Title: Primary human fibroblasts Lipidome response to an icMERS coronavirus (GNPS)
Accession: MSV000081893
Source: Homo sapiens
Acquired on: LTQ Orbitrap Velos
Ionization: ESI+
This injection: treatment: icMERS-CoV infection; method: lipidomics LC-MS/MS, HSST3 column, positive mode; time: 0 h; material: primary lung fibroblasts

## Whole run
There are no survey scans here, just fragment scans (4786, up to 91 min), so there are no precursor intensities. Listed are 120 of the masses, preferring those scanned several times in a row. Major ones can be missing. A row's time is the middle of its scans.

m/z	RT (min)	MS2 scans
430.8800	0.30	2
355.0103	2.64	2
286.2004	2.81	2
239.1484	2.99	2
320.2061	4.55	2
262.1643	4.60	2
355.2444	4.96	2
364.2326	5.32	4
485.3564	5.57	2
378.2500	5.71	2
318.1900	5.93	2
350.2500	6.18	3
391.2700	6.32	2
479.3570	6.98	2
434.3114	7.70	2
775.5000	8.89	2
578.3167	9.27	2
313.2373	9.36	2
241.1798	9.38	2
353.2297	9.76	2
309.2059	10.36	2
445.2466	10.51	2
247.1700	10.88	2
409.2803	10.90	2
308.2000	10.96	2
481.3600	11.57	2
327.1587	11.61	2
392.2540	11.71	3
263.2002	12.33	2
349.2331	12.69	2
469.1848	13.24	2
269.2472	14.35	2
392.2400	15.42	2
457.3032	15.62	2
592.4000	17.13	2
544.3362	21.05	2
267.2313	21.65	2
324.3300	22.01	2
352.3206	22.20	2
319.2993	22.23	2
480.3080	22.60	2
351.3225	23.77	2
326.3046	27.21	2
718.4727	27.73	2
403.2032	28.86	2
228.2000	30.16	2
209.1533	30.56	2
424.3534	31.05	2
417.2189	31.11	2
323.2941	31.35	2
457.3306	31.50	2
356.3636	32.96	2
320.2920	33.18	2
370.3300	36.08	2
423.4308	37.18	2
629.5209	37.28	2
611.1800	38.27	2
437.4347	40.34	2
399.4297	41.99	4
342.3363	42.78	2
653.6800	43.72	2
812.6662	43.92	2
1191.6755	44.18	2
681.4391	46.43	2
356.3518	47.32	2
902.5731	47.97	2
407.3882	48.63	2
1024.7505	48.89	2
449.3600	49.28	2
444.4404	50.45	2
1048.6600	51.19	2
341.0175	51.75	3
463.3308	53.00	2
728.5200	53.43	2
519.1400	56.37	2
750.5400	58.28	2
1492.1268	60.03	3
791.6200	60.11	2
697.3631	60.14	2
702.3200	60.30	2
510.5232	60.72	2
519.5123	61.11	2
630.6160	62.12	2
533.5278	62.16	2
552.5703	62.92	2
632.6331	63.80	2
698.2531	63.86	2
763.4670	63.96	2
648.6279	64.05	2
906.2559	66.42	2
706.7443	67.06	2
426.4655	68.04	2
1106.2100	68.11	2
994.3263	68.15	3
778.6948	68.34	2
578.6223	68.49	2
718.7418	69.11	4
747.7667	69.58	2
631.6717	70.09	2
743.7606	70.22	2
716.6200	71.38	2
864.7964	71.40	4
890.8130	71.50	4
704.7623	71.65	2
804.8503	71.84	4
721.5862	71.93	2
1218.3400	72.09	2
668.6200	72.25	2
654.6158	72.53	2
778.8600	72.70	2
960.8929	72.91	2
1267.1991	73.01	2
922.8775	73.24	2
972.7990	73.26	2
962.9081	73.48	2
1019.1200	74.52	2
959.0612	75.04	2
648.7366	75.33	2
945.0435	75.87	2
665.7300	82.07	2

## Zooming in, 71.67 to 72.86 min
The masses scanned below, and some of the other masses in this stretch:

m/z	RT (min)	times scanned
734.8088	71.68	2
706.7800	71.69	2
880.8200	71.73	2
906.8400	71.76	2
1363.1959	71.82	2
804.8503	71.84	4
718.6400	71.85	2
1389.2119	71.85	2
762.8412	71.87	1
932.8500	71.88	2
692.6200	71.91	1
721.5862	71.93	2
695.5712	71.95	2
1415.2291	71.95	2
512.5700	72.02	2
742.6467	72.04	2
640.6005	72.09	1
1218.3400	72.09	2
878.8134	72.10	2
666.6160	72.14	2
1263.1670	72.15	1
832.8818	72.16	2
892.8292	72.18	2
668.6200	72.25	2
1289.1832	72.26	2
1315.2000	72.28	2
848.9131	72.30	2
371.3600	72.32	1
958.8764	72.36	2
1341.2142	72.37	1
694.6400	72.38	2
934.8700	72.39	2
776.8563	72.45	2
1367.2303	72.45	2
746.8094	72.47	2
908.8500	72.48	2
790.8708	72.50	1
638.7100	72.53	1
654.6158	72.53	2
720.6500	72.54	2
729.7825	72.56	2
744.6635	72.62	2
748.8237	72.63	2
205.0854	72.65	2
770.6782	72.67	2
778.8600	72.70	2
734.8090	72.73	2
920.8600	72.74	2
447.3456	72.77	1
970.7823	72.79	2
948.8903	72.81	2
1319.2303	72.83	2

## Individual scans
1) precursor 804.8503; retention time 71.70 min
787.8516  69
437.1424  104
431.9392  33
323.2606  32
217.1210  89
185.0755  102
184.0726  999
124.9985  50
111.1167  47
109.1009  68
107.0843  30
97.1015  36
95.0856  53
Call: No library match. Formula: undetermined. Low-mass fragments fit 109.1009 C8H13+, 95.0856 C7H11+.

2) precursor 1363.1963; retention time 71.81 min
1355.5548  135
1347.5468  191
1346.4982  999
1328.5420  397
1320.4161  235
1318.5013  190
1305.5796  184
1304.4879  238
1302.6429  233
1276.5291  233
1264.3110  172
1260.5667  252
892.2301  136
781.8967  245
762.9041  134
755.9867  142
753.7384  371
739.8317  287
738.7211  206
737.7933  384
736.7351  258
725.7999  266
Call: Tentative composition C94H156NO4+. This ion alone may not settle the call. Some main peaks are unassigned, so the spectrum may be mixed.

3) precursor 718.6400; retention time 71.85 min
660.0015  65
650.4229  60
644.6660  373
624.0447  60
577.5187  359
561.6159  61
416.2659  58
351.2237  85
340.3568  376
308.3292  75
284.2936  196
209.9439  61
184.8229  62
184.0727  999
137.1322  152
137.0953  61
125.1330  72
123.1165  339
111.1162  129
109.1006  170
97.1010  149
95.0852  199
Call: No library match. Formula: undetermined. Low-mass fragments fit 137.1322 C10H17+, 125.1330 C9H17+, 123.1165 C9H15+, 111.1162 C8H15+, 97.1010 C7H13+, 95.0852 C7H11+.

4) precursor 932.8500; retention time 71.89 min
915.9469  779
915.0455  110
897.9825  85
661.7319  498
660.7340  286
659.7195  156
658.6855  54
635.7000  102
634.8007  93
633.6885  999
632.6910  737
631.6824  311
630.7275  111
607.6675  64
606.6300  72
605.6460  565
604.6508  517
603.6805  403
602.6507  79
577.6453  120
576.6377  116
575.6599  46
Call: Tentative composition C59H112NO6+. The selected precursor is its M+2 isotope peak.

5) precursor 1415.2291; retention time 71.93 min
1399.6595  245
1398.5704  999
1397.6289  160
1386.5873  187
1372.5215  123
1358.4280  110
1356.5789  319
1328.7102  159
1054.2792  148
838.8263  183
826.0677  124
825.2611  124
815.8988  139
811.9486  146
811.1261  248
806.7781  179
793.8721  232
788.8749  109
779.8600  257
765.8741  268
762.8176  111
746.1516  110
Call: Tentative composition C98H160NO4+. This ion alone may not settle the call. Some main peaks are unassigned, so the spectrum may be mixed.

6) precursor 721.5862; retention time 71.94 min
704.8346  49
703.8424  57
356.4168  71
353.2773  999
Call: Tentative composition C49H78NaO2+. This scan alone may not settle the call.

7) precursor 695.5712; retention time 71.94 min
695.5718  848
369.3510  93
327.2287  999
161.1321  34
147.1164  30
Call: Likely the lipid CE 20:4 (C47H76O2, [M+Na]+).

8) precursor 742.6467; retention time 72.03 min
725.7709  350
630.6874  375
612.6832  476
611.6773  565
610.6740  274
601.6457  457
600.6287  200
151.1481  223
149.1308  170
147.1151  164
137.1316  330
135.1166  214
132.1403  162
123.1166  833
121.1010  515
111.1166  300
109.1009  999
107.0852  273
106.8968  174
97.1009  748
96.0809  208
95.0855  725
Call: Tentative composition C51H84NO2+. This scan alone may not settle the call.
Assigned peaks: 95.0855 = C7H11+; 97.1009 = C7H13+; 107.0852 = C8H11+; 109.1009 = C8H13+; 111.1166 = C8H15+; 121.1010 = C9H13+; 123.1166 = C9H15+; 135.1166 = C10H15+; 137.1316 = C10H17+; 147.1151 = C11H15+; 149.1308 = C11H17+; 151.1481 = C11H19+

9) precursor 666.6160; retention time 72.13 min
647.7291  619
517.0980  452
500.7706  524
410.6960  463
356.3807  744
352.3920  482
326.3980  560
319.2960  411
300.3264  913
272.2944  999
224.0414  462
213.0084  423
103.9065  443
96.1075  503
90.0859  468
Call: Tentative composition C45H80NO2+. This scan alone may not settle the call.

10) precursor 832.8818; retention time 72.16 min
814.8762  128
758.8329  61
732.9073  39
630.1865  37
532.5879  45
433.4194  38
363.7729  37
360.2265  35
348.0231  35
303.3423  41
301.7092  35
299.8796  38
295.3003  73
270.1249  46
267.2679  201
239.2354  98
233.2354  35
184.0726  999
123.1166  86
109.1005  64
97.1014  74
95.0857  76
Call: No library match. Formula: undetermined. Precursor loses H2O to 814.8762. Low-mass fragments fit 123.1166 C9H15+, 97.1014 C7H13+, 95.0857 C7H11+.

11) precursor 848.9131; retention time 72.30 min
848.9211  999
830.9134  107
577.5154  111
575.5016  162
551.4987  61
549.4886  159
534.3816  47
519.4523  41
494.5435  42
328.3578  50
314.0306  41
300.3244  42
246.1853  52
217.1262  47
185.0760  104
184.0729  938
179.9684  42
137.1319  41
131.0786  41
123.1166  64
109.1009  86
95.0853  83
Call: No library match. Formula: undetermined. Low-mass fragments fit 123.1166 C9H15+, 109.1009 C8H13+, 95.0853 C7H11+.

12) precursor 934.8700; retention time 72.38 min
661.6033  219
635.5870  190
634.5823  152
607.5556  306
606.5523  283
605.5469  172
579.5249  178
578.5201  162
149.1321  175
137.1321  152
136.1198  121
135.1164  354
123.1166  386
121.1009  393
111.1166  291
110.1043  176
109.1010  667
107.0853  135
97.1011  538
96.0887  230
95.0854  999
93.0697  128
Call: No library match. Formula: undetermined. Low-mass fragments fit 149.1321 C11H17+, 137.1321 C10H17+, 135.1164 C10H15+, 123.1166 C9H15+, 121.1009 C9H13+, 111.1166 C8H15+, 109.1010 C8H13+, 107.0853 C8H11+, 97.1011 C7H13+, 95.0854 C7H11+, 93.0697 C7H9+.

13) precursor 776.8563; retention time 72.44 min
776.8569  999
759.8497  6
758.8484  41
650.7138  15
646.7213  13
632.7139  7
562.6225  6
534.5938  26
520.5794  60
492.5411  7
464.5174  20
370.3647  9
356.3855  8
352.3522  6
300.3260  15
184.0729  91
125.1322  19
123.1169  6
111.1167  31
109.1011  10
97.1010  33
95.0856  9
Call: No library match. Formula: undetermined. Precursor loses H2O to 758.8484. Low-mass fragments fit 125.1322 C9H17+, 123.1169 C9H15+, 111.1167 C8H15+, 109.1011 C8H13+, 97.1010 C7H13+, 95.0856 C7H11+.

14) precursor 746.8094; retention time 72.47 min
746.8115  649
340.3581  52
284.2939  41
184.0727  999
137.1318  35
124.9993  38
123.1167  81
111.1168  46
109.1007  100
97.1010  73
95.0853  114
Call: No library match. Formula: undetermined. Low-mass fragments fit 123.1167 C9H15+, 109.1007 C8H13+, 97.1010 C7H13+, 95.0853 C7H11+.

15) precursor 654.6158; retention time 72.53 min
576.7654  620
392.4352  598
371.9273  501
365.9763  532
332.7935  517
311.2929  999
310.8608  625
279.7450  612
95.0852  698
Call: Tentative composition C44H80NO2+. This scan alone may not settle the call.

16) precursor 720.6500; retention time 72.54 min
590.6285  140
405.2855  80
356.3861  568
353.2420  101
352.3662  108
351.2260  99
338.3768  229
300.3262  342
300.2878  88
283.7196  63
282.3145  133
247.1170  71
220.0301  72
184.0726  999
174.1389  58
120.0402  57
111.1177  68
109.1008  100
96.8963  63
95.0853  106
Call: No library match. Formula: undetermined. Low-mass fragments fit 111.1177 C8H15+, 109.1008 C8H13+, 95.0853 C7H11+.

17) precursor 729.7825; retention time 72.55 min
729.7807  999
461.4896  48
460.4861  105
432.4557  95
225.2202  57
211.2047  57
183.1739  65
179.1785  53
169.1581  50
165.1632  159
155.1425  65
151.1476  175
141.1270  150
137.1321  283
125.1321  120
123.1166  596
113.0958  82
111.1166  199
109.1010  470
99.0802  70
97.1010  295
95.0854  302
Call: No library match. Ranked ion formulas (unconfirmed): C51H101O+ 0.75. The first would be C51H100O as [M+H]+. Assuming C51H101O+: peaks explained: 225.2202 C15H29O+, 211.2047 C14H27O+, 183.1739 C12H23O+, 179.1785 C13H23+, 169.1581 C11H21O+, 165.1632 C12H21+, 155.1425 C10H19O+, 151.1476 C11H19+, 141.1270 C9H17O+, 137.1321 C10H17+, 125.1321 C9H17+, 123.1166 C9H15+, 113.0958 C7H13O+, 111.1166 C8H15+, 109.1010 C8H13+, 99.0802 C6H11O+, 97.1010 C7H13+, 95.0854 C7H11+.

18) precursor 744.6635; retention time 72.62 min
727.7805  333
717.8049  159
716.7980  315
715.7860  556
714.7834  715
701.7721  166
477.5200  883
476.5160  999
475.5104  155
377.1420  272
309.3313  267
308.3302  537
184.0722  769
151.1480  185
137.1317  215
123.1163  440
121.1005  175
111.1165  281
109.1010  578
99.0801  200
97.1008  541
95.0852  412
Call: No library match. Formula: undetermined. Low-mass fragments fit 151.1480 C11H19+, 123.1163 C9H15+, 111.1165 C8H15+, 109.1010 C8H13+, 97.1008 C7H13+, 95.0852 C7H11+.

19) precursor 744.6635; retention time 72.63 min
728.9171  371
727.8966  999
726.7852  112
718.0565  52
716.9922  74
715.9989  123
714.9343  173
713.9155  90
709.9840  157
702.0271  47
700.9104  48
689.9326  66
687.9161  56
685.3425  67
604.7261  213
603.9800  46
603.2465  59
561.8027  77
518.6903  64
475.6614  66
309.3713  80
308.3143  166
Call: Tentative composition C51H86NO2+.

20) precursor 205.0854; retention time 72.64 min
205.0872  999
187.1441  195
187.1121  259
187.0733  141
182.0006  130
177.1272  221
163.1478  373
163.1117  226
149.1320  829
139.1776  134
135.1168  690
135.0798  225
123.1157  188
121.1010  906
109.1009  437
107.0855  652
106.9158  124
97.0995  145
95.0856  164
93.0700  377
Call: Composition C12H13O3+; not identified further.

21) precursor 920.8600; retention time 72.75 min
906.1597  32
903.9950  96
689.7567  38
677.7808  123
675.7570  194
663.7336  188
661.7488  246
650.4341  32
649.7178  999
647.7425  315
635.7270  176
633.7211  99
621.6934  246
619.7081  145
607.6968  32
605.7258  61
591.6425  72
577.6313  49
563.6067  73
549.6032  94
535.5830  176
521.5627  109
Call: Tentative composition C58H114NO6+.
Assigned peaks: 521.5627 = C36H73O+; 535.5830 = C37H75O+; 563.6067 = C39H79O+; 577.6313 = C40H81O+; 591.6425 = C41H83O+; 619.7081 = C44H91+; 621.6934 = C43H89O+; 633.7211 = C45H93+; 647.7425 = C46H95+; 649.7178 = C45H93O+; 663.7336 = C46H95O+

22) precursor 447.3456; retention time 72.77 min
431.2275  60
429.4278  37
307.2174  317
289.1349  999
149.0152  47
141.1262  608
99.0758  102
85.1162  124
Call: Tentative composition C28H47O4+. This scan alone may not settle the call. Some main peaks are unassigned, so the spectrum may be mixed.

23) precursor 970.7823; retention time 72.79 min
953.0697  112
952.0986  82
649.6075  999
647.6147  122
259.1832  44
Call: Tentative composition C63H104NO6+.
Assigned peaks: 647.6147 = C46H79O+; 649.6075 = C42H81O4+

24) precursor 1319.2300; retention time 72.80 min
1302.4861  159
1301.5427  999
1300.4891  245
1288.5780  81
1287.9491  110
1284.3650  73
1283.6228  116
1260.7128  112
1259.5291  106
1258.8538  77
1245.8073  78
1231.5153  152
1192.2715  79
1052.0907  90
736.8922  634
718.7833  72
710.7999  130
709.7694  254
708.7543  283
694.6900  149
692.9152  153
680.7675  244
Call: Tentative composition C90H160NO4+. This ion alone may not settle the call. Some main peaks are unassigned, so the spectrum may be mixed.

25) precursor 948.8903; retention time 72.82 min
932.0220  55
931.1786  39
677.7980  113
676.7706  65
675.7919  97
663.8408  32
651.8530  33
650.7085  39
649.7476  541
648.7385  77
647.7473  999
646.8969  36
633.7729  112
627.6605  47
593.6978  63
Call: Tentative composition C60H118NO6+.

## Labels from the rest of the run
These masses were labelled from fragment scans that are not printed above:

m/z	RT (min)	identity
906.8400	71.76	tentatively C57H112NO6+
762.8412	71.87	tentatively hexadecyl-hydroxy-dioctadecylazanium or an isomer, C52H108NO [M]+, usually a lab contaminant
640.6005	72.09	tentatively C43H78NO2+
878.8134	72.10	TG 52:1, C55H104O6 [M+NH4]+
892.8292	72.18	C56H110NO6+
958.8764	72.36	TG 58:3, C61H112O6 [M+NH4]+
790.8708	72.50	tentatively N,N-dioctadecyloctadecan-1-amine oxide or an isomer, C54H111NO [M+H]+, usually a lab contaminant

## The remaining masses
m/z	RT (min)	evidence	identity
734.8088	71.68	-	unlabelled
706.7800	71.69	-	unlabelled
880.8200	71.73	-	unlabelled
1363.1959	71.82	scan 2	tentatively C94H156NO4+ (the spectrum may be mixed)
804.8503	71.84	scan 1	unlabelled
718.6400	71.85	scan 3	unlabelled
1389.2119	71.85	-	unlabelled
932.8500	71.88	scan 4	perhaps an isotope peak of C59H112NO6+
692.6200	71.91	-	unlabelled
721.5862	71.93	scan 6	tentatively C49H78NaO2+
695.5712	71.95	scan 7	likely CE 20:4, C47H76O2 [M+Na]+
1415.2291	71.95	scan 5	tentatively C98H160NO4+ (the spectrum may be mixed)
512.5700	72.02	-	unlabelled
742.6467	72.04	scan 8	tentatively C51H84NO2+
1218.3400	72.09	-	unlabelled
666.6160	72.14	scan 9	tentatively C45H80NO2+
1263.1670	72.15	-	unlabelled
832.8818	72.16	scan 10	unlabelled
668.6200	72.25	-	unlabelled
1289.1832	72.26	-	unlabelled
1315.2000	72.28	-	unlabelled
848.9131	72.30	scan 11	unlabelled
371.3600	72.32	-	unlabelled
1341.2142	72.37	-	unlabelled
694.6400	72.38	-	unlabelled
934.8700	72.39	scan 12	unlabelled
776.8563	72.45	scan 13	unlabelled
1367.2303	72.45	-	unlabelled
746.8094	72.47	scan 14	unlabelled
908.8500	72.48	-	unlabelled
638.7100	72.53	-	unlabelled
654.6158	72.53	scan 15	tentatively C44H80NO2+
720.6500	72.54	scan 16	unlabelled
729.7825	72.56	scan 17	unlabelled
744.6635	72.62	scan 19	tentatively C51H86NO2+
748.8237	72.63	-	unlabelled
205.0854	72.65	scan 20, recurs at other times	probably C12H13O3+ (perhaps background, or a peak's tail)
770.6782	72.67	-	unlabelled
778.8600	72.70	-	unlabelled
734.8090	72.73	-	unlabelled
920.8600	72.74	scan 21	tentatively C58H114NO6+
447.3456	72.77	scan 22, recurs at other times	tentatively C28H47O4+ (the spectrum may be mixed) (perhaps background, or a peak's tail)
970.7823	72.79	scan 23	tentatively C63H104NO6+
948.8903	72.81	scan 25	tentatively C60H118NO6+
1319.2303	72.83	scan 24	tentatively C90H160NO4+ (the spectrum may be mixed)